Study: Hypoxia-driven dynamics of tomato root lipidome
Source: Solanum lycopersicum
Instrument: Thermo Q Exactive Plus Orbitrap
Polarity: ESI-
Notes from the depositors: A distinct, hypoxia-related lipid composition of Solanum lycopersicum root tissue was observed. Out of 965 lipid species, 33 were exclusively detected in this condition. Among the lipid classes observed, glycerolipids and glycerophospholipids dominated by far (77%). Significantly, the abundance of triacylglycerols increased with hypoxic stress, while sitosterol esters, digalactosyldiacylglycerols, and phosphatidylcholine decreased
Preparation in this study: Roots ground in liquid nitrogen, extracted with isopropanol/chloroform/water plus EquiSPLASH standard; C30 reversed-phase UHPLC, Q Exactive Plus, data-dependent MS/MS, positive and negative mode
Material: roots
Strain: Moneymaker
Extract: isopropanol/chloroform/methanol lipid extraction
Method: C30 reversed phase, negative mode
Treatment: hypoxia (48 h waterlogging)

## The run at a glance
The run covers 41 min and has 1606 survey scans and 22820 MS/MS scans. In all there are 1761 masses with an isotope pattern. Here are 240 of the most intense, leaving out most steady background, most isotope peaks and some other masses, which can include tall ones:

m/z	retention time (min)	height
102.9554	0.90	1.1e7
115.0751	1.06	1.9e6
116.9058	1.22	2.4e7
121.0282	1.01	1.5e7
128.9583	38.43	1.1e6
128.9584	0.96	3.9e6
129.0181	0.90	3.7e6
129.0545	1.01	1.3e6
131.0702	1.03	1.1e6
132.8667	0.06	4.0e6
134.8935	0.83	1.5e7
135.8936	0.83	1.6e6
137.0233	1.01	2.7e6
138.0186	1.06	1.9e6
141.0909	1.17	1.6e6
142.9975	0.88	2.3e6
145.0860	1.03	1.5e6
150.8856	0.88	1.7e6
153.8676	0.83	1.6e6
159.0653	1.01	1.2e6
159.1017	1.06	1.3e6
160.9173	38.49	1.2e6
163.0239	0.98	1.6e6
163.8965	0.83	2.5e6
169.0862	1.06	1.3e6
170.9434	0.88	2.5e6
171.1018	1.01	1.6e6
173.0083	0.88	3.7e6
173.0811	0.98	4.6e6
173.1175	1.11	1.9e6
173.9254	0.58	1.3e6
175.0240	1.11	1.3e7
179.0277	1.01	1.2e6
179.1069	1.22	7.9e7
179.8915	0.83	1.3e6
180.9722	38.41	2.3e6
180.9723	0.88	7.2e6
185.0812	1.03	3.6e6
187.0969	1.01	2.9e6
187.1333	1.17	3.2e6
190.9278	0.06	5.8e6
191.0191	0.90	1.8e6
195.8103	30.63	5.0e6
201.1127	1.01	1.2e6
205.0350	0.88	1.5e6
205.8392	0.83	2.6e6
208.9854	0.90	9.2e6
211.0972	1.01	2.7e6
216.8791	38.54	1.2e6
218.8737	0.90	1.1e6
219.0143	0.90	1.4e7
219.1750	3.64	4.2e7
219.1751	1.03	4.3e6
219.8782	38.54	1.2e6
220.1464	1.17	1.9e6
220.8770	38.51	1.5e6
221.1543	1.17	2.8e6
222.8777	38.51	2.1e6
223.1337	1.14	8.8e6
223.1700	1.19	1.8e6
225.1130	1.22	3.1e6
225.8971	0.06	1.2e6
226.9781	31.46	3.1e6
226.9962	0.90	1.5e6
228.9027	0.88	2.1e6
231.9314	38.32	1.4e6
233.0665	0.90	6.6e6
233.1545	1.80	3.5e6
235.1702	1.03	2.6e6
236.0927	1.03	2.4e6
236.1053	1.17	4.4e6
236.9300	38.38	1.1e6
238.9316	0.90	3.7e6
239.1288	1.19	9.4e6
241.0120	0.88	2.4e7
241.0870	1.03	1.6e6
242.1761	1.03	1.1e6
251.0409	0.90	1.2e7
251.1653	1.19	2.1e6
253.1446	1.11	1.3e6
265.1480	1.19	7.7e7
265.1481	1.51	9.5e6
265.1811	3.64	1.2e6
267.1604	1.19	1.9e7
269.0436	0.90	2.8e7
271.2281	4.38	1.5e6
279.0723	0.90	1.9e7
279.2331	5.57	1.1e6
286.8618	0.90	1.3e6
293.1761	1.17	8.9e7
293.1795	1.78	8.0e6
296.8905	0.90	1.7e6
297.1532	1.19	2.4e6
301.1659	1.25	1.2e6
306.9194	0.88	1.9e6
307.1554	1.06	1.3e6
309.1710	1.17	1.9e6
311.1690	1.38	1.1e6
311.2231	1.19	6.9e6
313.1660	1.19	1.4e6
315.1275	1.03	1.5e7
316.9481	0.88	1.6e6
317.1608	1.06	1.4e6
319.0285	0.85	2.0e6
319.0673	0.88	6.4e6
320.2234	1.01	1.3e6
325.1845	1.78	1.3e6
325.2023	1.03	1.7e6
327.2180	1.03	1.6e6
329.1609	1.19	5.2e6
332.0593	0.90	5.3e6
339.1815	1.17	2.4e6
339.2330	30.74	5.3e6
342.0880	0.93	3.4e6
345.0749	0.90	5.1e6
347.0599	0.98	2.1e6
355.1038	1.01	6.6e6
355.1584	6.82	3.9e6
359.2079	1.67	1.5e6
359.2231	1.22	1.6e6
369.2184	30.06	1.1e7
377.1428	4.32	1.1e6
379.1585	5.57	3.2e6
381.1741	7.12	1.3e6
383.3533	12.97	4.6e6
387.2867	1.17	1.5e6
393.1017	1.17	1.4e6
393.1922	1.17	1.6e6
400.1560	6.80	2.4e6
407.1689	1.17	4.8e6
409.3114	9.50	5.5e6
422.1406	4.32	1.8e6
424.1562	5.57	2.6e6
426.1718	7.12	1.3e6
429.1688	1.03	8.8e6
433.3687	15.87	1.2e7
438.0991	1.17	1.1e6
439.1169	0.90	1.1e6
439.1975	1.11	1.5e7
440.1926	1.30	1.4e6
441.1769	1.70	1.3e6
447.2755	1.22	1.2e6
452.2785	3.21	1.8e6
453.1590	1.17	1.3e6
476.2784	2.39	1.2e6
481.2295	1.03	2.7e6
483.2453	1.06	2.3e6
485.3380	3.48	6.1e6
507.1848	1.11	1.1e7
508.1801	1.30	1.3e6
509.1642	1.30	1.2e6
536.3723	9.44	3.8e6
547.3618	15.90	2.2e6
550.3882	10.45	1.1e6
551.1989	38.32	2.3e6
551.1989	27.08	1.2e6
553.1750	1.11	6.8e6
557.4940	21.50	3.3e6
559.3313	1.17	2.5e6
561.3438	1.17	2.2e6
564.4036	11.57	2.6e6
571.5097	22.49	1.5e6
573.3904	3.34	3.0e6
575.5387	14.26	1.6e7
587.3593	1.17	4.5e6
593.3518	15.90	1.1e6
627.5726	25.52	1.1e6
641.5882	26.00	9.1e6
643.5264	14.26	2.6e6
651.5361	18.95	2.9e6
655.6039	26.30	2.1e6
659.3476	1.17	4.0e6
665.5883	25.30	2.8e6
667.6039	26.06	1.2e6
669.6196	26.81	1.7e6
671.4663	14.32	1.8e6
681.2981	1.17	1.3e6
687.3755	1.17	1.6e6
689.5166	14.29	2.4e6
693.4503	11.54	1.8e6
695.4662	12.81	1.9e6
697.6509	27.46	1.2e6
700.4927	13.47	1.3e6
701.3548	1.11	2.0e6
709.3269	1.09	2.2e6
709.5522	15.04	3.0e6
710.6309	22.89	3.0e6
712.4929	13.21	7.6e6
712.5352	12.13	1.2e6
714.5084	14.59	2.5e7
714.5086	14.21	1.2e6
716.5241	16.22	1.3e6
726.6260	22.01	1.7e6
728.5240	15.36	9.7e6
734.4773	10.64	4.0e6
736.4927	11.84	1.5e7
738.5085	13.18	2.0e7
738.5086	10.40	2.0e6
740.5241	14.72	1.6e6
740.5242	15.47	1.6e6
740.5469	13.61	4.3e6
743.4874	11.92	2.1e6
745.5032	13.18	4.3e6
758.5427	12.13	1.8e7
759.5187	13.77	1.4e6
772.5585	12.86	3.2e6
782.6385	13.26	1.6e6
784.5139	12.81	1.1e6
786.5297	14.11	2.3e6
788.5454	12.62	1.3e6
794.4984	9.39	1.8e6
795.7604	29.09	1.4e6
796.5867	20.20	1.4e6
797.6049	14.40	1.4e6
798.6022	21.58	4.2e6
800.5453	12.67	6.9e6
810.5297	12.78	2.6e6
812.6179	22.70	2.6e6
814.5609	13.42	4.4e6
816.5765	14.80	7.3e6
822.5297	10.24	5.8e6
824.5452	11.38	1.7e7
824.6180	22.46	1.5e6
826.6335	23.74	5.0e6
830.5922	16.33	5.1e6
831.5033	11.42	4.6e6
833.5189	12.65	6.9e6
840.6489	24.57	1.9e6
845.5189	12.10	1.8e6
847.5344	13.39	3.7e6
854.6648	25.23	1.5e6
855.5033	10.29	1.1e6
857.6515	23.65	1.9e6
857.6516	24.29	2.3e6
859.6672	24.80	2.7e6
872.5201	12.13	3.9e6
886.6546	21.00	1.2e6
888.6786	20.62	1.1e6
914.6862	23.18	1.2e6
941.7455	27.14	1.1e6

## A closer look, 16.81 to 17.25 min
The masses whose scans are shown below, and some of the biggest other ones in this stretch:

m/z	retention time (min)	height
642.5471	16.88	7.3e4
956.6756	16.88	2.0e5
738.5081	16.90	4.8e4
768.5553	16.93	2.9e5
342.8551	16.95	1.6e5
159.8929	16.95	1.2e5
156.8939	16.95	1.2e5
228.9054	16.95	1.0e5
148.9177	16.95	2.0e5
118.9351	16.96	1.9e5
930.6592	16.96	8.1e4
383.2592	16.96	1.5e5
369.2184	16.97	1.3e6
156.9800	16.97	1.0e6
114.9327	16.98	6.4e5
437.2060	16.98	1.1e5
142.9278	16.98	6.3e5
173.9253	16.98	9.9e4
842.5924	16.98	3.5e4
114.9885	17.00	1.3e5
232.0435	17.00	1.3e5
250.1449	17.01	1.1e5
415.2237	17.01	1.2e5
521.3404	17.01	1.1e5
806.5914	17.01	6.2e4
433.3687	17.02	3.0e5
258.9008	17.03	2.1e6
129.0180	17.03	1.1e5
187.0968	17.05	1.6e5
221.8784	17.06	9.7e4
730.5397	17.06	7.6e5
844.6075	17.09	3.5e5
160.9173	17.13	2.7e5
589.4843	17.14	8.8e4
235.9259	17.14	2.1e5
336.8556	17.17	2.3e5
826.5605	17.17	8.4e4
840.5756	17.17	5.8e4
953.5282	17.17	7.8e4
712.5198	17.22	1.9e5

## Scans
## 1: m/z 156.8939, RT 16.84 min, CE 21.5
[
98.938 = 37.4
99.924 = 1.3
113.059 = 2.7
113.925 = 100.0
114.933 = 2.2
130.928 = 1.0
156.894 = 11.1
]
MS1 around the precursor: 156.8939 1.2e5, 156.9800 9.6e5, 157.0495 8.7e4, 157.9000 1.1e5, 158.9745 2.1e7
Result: Reads as inorganic or metal-containing ion. Estimated probability 0.80. The spectrum may be mixed.

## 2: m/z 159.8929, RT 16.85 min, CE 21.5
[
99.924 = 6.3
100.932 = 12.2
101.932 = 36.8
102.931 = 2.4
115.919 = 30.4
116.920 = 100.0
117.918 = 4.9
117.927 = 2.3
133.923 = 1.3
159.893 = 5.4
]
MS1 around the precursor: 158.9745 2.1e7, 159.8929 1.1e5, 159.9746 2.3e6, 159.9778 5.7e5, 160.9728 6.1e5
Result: Reads as inorganic or metal-containing ion. Estimated probability 0.80. The spectrum may be mixed.

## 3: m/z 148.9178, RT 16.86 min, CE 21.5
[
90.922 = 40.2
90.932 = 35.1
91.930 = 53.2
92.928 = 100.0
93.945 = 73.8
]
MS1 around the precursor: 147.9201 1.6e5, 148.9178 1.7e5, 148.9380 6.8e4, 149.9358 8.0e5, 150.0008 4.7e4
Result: Reads as inorganic or metal-containing ion. Estimated probability 0.80.

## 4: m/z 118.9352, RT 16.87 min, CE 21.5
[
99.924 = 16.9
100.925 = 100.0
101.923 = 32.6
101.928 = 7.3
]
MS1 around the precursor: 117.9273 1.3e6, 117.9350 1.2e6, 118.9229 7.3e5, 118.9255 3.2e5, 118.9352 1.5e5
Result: Reads as inorganic or metal-containing ion. A better scan would help confirm this. Estimated probability 0.78. The spectrum may be mixed.

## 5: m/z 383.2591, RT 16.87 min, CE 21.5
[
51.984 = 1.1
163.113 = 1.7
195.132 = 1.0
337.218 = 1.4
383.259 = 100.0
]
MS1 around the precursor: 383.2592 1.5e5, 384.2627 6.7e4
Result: Tentative composition C25H35O3-. Estimated probability 0.90.
Assigned peaks: 163.113 C11H15O-; 337.218 C23H29O2- (loss of C2H6O); 383.259 C25H35O3- precursor
Possible structures for C25H36O3 [M-H]- (probability): CCOC(c1cc(C)cc(C(C)(C)C)c1O)c1cc(C)cc(C(C)(C)C)c1O: 0.17; other: 0.83

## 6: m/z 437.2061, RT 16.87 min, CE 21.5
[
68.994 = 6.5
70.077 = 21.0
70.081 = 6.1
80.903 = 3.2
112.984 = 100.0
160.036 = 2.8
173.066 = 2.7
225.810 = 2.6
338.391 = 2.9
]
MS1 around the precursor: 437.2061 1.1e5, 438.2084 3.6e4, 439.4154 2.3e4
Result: Tentative composition C23H30N2NaO5-. Another ion of the same compound would help confirm this.

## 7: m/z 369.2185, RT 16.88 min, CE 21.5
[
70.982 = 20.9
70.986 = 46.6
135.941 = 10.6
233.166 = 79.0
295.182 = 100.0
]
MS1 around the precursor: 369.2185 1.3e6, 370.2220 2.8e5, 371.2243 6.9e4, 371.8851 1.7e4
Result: Ion formula C22H29N2O3-; adduct and structure open. A better scan would help confirm this. Estimated probability 0.92.
Assigned peaks: 233.166 C14H21N2O-; 295.182 C19H23N2O- (loss of C3H6O2)

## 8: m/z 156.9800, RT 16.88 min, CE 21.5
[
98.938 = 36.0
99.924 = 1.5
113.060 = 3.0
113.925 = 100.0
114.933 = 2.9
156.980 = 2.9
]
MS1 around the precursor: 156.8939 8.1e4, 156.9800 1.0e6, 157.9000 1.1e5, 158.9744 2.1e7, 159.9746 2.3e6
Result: Reads as inorganic or metal-containing ion. Estimated probability 0.80.

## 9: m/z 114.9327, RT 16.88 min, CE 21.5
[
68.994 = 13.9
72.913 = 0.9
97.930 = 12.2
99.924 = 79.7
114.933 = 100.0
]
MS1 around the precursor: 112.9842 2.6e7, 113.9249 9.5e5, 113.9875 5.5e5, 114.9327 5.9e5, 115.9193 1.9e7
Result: Reads as inorganic or metal-containing ion. A better scan would help confirm this. Estimated probability 0.78.

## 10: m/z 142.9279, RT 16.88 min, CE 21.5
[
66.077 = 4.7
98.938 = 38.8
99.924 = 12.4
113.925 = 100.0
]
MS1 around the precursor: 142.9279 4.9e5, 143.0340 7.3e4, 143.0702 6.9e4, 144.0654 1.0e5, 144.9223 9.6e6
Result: Reads as inorganic or metal-containing ion. Estimated probability 0.80.

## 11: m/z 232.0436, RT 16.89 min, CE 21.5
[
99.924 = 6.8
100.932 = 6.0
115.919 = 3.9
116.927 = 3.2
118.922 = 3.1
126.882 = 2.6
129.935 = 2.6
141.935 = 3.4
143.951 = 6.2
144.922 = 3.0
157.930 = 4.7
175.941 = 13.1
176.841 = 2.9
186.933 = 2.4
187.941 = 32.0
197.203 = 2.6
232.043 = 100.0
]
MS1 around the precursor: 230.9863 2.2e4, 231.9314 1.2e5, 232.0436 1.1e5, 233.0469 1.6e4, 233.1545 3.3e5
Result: Reads as inorganic or metal-containing ion. Estimated probability 0.80. The spectrum may be mixed.

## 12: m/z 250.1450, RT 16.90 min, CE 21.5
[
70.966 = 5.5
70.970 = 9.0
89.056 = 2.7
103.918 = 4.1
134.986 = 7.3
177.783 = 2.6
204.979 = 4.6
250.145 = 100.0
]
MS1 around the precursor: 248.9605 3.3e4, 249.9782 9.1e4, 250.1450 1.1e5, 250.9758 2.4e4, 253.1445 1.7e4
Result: Reads as inorganic or metal-containing ion. A better scan would help confirm this. Estimated probability 0.78.

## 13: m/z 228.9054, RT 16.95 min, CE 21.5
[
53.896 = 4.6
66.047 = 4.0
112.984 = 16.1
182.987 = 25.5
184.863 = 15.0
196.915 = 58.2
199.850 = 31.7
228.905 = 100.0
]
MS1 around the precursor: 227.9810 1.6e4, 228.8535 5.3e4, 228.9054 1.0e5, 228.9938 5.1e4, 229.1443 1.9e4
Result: Reads as inorganic or metal-containing ion. Estimated probability 0.80. The spectrum may be mixed.

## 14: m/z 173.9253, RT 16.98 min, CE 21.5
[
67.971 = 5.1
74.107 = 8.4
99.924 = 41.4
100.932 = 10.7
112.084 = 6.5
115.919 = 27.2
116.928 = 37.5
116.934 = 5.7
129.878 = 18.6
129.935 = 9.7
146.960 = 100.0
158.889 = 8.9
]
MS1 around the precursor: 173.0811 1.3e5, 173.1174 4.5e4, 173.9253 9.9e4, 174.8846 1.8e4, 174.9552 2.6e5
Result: Reads as inorganic or metal-containing ion. Estimated probability 0.80.

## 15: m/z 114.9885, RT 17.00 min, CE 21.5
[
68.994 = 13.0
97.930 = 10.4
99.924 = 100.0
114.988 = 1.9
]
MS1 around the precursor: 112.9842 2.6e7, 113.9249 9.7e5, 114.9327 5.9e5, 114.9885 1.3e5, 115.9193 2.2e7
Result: Reads as inorganic or metal-containing ion. A better scan would help confirm this. Estimated probability 0.78. The spectrum may be mixed.

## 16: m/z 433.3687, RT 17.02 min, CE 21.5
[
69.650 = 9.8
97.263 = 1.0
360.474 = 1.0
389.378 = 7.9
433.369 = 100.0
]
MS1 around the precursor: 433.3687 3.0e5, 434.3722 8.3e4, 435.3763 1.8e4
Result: Ion formula C28H49O3-; adduct and structure open. A better scan would help confirm this.

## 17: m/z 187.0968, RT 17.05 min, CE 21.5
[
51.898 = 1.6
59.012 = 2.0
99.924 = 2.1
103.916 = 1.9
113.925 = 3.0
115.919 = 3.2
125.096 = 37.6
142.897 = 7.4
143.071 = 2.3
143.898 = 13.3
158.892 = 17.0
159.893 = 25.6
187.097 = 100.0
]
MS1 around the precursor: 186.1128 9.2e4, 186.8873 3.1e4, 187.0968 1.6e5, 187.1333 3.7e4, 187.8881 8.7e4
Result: Reads as inorganic or metal-containing ion. A better scan would help confirm this. Estimated probability 0.78.

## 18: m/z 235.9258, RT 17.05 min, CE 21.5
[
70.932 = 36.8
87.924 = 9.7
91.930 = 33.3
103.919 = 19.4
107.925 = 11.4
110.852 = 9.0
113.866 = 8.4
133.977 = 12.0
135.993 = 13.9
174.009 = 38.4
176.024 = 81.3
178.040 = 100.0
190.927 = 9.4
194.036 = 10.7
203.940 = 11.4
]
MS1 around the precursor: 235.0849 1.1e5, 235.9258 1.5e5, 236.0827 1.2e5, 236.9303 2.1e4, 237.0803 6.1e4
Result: Reads as inorganic or metal-containing ion. A better scan would help confirm this. Estimated probability 0.78.

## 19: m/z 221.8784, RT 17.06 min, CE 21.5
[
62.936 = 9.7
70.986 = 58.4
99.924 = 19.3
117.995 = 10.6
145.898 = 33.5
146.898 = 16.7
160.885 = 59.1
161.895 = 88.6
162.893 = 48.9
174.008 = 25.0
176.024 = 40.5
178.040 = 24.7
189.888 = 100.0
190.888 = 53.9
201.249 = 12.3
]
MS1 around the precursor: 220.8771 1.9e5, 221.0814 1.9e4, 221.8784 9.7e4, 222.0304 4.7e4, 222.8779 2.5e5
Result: Reads as inorganic or metal-containing ion. Estimated probability 0.80.

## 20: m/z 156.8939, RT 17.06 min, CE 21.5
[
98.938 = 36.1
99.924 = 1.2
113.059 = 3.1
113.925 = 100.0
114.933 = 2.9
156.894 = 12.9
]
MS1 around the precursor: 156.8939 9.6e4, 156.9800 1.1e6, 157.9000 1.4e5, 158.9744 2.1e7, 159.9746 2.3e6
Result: Reads as inorganic or metal-containing ion. Estimated probability 0.80. The spectrum may be mixed.

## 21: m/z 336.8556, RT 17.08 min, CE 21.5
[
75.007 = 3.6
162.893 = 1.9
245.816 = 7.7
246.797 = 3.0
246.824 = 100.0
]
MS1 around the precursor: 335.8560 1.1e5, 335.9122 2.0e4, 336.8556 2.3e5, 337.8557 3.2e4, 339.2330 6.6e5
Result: Reads as inorganic or metal-containing ion. A better scan would help confirm this. Estimated probability 0.78.

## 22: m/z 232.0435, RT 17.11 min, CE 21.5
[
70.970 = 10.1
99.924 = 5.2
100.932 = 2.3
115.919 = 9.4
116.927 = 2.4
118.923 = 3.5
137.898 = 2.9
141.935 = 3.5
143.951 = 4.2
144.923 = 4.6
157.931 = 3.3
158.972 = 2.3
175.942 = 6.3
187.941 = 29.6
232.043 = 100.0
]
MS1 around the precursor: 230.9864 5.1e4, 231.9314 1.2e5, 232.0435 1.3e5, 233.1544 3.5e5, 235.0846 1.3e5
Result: Reads as inorganic or metal-containing ion. Estimated probability 0.80.

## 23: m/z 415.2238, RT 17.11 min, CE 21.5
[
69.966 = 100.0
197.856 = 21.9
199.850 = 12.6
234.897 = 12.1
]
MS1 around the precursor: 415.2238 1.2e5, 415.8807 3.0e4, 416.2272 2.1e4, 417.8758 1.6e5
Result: Tentative composition C23H31N2O5-. Another ion of the same compound would help confirm this. Some main peaks are unassigned, so the spectrum may be mixed.

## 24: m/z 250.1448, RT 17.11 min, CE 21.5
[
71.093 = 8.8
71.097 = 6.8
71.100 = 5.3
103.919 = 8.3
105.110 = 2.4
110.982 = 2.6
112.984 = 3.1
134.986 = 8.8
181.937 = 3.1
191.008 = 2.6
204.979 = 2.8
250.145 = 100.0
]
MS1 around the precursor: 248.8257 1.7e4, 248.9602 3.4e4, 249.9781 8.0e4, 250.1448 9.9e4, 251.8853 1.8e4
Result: Reads as inorganic or metal-containing ion. A better scan would help confirm this. Estimated probability 0.78.

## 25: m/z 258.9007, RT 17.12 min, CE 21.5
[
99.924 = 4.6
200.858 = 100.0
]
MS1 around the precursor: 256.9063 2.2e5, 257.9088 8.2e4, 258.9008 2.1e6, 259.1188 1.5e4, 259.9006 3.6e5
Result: Reads as inorganic or metal-containing ion. A better scan would help confirm this. Estimated probability 0.78.

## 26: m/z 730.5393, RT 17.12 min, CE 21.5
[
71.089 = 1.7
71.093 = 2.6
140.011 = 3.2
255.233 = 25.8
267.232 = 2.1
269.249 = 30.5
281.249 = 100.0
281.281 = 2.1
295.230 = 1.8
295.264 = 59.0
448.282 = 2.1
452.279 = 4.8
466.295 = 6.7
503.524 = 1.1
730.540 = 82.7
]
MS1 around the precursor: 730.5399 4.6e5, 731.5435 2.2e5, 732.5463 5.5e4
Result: PE 35:1, C40H78NO8P, [M-H]-; phosphatidylethanolamine by its class-specific fragments. Sum composition; the individual chains are not resolved.
Assigned peaks: 255.233 C16H31O2-; 269.249 C17H33O2-; 281.249 C18H33O2-; 295.264 C19H35O2-; 452.279 C21H43NO7P-; 466.295 C22H45NO7P-; 730.540 C40H77NO8P- precursor

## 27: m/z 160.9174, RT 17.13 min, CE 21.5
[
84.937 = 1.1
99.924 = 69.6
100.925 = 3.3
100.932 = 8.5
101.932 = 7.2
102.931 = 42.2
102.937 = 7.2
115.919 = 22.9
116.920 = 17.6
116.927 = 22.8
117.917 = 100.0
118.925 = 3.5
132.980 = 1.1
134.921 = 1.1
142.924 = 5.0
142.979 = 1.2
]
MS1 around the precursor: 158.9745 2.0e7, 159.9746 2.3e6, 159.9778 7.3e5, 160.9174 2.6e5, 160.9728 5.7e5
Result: Reads as inorganic or metal-containing ion. Estimated probability 0.80. The spectrum may be mixed.

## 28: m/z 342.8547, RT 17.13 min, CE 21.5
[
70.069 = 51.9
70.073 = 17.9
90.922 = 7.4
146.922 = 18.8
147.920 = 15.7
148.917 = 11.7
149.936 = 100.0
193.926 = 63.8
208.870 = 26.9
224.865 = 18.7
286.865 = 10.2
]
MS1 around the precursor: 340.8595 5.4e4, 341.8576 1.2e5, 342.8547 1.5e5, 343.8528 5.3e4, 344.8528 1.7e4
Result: Reads as inorganic or metal-containing ion. Estimated probability 0.80.

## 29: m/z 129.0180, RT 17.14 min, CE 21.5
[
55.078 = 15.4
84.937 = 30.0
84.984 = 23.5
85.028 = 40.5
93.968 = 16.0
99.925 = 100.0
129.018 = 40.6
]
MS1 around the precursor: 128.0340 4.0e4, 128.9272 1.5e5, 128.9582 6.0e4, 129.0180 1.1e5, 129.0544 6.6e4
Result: Reads as inorganic or metal-containing ion. Estimated probability 0.80. The spectrum may be mixed.

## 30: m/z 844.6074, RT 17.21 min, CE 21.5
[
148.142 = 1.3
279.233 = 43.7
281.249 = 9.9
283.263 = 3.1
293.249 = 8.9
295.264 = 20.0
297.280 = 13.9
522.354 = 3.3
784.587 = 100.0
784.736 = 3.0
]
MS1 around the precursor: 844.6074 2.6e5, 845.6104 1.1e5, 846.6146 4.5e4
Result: phosphatidylcholine; PC 37:2; C45H86NO8P; [M+HCOO]-.
Assigned peaks: 279.233 C18H31O2-; 281.249 C18H33O2-; 293.249 C19H33O2-; 295.264 C19H35O2-; 297.280 C19H37O2-; 784.587 C44H83NO8P- (loss of C2H4O2)

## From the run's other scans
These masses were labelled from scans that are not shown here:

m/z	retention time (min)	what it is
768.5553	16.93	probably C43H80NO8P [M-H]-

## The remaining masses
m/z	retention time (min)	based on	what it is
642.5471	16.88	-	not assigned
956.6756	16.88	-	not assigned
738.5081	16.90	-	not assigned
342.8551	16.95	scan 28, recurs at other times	probably an inorganic or metal-containing ion (perhaps background, or a peak's tail)
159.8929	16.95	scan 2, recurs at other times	probably an inorganic or metal-containing ion (perhaps background, or a peak's tail)
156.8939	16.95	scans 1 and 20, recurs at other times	probably an inorganic or metal-containing ion (perhaps background, or a peak's tail)
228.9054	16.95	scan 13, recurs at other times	probably an inorganic or metal-containing ion (perhaps background, or a peak's tail)
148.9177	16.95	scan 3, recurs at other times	probably an inorganic or metal-containing ion (perhaps background, or a peak's tail)
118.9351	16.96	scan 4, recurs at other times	probably an inorganic or metal-containing ion (perhaps background, or a peak's tail)
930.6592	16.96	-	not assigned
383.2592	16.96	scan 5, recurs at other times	tentatively C25H35O3- (perhaps background, or a peak's tail)
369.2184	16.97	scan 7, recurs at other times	probably C22H29N2O3- (perhaps background, or a peak's tail)
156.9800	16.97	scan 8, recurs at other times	probably an inorganic or metal-containing ion (perhaps background, or a peak's tail)
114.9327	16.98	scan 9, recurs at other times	probably an inorganic or metal-containing ion (perhaps background, or a peak's tail)
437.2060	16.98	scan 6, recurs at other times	tentatively C23H30N2NaO5- (perhaps background, or a peak's tail)
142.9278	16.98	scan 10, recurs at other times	probably an inorganic or metal-containing ion (perhaps background, or a peak's tail)
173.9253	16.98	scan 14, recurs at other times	probably an inorganic or metal-containing ion (perhaps background, or a peak's tail)
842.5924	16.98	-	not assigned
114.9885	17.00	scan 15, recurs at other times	probably an inorganic or metal-containing ion (perhaps background, or a peak's tail)
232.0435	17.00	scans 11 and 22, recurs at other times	probably an inorganic or metal-containing ion (perhaps background, or a peak's tail)
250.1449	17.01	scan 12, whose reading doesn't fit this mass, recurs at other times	not assigned (perhaps background, or a peak's tail)
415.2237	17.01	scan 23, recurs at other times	tentatively C23H31N2O5- (the spectrum may be mixed) (perhaps background, or a peak's tail)
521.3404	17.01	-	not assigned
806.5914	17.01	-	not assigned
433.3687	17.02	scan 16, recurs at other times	probably C28H49O3- (perhaps background, or a peak's tail)
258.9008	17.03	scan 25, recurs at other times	probably an inorganic or metal-containing ion (perhaps background, or a peak's tail)
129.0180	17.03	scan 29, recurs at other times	probably an inorganic or metal-containing ion (perhaps background, or a peak's tail)
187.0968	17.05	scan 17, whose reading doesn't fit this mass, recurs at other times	not assigned (perhaps background, or a peak's tail)
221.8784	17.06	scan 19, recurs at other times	probably an inorganic or metal-containing ion (perhaps background, or a peak's tail)
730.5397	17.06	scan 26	PE 35:1, C40H78NO8P [M-H]-
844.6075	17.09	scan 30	PC 37:2, C45H86NO8P [M+HCOO]-
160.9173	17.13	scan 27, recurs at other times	probably an inorganic or metal-containing ion (perhaps background, or a peak's tail)
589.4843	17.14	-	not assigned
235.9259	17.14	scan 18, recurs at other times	probably an inorganic or metal-containing ion (perhaps background, or a peak's tail)
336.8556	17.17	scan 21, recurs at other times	probably an inorganic or metal-containing ion (perhaps background, or a peak's tail)
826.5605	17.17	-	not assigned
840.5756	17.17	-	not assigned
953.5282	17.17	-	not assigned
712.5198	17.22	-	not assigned